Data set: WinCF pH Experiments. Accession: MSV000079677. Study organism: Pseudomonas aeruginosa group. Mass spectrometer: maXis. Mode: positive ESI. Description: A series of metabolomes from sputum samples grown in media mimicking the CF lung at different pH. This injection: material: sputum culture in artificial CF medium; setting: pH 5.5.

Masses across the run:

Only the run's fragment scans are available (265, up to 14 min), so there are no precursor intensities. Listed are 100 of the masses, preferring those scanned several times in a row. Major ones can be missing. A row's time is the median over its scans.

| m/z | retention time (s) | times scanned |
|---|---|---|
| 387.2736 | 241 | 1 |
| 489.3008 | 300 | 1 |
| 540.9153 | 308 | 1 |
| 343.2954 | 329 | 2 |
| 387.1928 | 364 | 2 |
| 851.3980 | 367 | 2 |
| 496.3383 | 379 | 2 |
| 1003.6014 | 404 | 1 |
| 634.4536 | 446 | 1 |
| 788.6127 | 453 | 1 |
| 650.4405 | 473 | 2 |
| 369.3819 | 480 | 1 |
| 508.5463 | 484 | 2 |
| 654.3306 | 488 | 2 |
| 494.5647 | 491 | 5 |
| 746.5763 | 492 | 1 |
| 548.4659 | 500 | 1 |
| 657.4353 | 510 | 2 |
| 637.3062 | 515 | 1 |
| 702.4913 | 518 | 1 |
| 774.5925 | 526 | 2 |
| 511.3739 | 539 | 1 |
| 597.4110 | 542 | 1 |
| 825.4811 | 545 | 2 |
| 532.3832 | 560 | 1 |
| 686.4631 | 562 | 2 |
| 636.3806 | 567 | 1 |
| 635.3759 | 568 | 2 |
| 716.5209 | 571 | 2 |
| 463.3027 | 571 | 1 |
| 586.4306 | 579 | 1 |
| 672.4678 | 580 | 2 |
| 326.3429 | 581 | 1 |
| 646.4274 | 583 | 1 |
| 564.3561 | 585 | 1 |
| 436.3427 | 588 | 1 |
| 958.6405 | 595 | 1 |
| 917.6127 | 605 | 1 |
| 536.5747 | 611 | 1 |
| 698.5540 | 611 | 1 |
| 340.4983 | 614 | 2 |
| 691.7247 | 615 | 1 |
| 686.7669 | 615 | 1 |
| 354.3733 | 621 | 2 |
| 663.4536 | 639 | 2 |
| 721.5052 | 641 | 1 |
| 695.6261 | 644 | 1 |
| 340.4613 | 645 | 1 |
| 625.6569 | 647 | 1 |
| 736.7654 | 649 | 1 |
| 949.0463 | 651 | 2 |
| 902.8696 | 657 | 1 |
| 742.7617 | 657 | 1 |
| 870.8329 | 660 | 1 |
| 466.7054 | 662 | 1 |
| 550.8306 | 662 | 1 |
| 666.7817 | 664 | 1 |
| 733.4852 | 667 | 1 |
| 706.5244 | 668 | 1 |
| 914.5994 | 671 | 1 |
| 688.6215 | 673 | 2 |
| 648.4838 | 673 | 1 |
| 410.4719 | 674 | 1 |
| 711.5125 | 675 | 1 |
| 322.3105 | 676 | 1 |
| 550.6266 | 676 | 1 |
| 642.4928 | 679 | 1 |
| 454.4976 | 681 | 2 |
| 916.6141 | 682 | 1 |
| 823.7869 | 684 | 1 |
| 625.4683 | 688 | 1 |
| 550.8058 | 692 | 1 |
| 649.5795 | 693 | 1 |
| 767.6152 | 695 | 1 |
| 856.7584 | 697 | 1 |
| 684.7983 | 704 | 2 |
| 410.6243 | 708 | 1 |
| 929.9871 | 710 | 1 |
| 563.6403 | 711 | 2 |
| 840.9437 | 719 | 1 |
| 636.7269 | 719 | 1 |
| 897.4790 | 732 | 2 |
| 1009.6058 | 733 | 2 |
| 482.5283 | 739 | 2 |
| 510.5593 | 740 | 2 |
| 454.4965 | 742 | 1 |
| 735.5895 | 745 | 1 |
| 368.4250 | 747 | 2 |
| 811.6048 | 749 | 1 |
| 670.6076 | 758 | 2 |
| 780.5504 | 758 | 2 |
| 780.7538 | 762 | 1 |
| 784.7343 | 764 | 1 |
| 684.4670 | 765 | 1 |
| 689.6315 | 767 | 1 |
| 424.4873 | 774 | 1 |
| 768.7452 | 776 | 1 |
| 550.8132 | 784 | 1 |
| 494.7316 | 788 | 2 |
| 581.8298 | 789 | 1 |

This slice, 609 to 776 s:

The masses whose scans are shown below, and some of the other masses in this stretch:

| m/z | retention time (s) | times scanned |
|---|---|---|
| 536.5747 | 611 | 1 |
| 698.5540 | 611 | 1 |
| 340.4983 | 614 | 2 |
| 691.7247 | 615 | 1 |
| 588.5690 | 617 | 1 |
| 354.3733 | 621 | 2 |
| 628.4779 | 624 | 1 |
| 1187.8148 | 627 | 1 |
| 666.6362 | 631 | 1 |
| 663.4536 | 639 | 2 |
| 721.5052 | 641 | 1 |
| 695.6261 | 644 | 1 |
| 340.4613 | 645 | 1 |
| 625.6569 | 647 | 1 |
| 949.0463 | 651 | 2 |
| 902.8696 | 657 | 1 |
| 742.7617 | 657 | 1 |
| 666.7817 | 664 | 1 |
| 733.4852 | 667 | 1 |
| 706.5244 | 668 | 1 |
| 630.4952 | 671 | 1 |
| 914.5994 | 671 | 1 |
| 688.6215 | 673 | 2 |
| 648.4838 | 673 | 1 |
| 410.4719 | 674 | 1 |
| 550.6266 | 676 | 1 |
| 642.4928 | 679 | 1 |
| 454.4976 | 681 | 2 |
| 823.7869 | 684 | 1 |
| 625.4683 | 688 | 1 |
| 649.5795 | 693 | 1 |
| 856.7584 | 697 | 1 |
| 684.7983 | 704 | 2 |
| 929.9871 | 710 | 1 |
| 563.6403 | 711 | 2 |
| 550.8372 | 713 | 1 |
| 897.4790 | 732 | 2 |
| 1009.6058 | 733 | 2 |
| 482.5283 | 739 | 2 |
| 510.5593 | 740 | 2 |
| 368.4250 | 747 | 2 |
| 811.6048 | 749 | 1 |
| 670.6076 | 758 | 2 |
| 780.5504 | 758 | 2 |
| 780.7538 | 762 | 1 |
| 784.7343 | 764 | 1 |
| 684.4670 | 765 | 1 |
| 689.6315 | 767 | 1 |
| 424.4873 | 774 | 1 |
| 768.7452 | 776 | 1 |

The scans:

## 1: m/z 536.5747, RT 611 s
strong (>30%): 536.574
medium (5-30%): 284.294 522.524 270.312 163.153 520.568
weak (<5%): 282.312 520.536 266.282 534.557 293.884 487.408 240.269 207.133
Tentative composition C36H74NO+. A better scan would help confirm this.

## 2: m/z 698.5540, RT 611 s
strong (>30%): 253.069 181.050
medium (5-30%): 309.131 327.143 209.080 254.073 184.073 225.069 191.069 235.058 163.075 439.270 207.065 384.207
Tentative composition C40H76NO8+. A better scan would help confirm this. (p = 0.73)

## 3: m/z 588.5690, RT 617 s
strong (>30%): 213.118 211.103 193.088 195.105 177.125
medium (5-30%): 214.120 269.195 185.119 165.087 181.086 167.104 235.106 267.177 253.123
No formula scored well. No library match.

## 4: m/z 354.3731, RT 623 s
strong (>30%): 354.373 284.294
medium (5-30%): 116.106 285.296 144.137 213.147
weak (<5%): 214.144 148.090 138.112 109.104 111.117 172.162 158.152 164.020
[M+H]+ of C23H47NO; probably amylamine-C18:0, CCCCCCCCCCCCCCCCCC(=O)NCCCCC or a near isomer. (p = 0.74).
Chance of each structure for C23H47NO [M+H]+:
- amylamine-C18:0, CCCCCCCCCCCCCCCCCC(=O)NCCCCC, p=7%
- N-(3-methylbutyl)octadecanamide, CCCCCCCCCCCCCCCCCC(=O)NCCC(C)C, p=6%
- N-undecyldodecanamide, CCCCCCCCCCCNC(=O)CCCCCCCCCCC, p=4%
- none of these, p=83%

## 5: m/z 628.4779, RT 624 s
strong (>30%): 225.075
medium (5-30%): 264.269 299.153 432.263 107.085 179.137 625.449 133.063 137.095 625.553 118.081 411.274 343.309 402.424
Fragment formulas: 264.269 C18H34N+, 225.075 C11H13O5+. Tentative composition C35H66NO8+. (p = 0.57).
Chance of each structure for C35H62O8 [M+NH4]+:
- CCCCCCCCCCC(O)C1CCC(C(O)CCC(O)C2CCC(CCCCCC(O)CC3=CC(C)OC3=O)O2)O1, p=13%
- none of these, p=87%

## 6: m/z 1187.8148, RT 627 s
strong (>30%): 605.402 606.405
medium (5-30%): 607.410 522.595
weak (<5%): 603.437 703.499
Tentative composition C66H116NaO16+. This ion alone may not settle the call. Some main peaks are unassigned, so the spectrum may be mixed.

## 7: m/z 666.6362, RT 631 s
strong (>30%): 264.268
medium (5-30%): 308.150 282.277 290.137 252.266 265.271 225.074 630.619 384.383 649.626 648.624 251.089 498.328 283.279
Mass differences fit H2O to 648.624. Likely formula C42H83NO4 ([M+H]+, ion C42H84NO4+). (p = 0.74)

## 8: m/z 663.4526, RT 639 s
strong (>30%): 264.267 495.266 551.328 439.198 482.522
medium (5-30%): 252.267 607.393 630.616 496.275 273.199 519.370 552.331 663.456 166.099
Composition C42H64O4P+; not identified further. Some main peaks are unassigned, so the spectrum may be mixed.

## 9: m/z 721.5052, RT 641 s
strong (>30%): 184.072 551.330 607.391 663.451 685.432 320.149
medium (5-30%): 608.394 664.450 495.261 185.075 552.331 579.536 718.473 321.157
Tentative composition C44H70N2O4P+. This ion alone may not settle the call. (p = 0.76)

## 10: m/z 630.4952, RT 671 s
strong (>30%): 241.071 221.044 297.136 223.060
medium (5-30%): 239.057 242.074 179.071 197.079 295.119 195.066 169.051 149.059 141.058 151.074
Tentative composition C35H68NO8+. (p = 0.64)

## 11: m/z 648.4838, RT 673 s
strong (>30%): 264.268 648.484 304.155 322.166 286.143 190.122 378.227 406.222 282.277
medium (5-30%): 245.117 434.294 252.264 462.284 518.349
Formula candidates: C38H66NO7+, score 0.64. The first would be C38H65NO7 as [M+H]+. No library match.

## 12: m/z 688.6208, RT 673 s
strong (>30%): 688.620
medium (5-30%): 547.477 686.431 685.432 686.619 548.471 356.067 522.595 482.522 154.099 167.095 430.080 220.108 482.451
Composition C42H83NNaO4+; not identified further. This ion alone may not settle the call.

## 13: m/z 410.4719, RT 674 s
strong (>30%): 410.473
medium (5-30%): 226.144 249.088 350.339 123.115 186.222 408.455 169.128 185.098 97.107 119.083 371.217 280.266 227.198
Tentative composition C28H60N+. Some main peaks are unassigned, so the spectrum may be mixed.

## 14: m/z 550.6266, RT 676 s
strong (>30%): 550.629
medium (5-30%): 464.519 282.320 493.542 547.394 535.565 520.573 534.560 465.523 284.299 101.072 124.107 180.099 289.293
Tentative composition C38H80N+.

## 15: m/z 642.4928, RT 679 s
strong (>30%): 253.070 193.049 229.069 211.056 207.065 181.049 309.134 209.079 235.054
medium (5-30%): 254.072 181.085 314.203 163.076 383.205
Tentative composition C36H68NO8+. A better scan would help confirm this.

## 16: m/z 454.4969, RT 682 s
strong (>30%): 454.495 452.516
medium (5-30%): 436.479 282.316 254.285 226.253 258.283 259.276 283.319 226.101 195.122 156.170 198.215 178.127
Composition C30H64NO+; not identified further. A better scan would help confirm this. Some main peaks are unassigned, so the spectrum may be mixed.

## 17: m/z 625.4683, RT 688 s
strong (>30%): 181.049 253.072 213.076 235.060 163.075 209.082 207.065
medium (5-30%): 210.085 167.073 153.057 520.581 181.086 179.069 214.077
Tentative composition C36H65O8+. This ion alone may not settle the call.

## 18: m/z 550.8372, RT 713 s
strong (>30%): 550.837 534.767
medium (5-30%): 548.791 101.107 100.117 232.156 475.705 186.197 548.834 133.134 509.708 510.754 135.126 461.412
Small ions: 133.134 C6H17N2O+, 101.107 C5H13N2+. No formula scored well. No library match.

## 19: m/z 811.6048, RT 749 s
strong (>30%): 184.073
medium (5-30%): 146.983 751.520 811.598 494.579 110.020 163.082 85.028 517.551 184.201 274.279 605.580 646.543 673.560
Small ions: 85.028 C4H5O2+. No formula scored well. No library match.

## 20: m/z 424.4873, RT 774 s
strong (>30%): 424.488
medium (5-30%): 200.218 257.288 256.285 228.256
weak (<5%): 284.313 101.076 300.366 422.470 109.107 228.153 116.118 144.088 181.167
Tentative composition C29H62N+.

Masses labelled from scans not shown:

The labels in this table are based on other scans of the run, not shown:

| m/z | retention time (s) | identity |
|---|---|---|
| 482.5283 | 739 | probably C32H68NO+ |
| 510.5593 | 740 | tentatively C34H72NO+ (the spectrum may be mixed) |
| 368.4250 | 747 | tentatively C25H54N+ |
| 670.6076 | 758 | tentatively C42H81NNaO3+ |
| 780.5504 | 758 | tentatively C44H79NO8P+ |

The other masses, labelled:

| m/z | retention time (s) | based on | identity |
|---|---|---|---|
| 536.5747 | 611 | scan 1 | tentatively C36H74NO+ |
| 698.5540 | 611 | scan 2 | tentatively C40H76NO8+ |
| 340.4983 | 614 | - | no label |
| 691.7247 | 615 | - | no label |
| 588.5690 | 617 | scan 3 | no label |
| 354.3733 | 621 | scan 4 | likely amylamine-C18:0 or an isomer, C23H47NO [M+H]+ |
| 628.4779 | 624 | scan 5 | tentatively C35H66NO8+ |
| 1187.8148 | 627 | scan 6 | tentatively C66H116NaO16+ (the spectrum may be mixed) |
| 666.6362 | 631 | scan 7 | probably C42H83NO4 [M+H]+ |
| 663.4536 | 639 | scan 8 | probably C42H64O4P+ (the spectrum may be mixed) |
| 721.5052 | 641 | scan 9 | tentatively C44H70N2O4P+ |
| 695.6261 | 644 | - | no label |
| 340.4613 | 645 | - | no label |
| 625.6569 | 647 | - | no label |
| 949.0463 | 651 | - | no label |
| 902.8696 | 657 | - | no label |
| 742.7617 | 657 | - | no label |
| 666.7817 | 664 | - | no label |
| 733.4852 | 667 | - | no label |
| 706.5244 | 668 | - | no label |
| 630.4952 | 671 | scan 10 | tentatively C35H68NO8+ |
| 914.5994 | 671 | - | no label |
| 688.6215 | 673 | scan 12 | probably C42H83NNaO4+ |
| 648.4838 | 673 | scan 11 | no label |
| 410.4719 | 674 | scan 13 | tentatively C28H60N+ (the spectrum may be mixed) |
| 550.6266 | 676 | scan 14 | tentatively C38H80N+ |
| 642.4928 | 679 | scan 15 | tentatively C36H68NO8+ |
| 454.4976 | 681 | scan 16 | probably C30H64NO+ (the spectrum may be mixed) |
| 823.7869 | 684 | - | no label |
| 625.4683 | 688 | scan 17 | tentatively C36H65O8+ |
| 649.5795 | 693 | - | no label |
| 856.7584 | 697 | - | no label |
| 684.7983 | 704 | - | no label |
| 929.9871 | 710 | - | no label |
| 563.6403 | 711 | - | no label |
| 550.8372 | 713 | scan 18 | no label |
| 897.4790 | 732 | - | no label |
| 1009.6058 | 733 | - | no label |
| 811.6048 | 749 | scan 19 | no label |
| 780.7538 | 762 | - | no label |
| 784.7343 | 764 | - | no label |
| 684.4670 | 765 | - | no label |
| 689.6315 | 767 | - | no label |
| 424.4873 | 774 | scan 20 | tentatively C29H62N+ |
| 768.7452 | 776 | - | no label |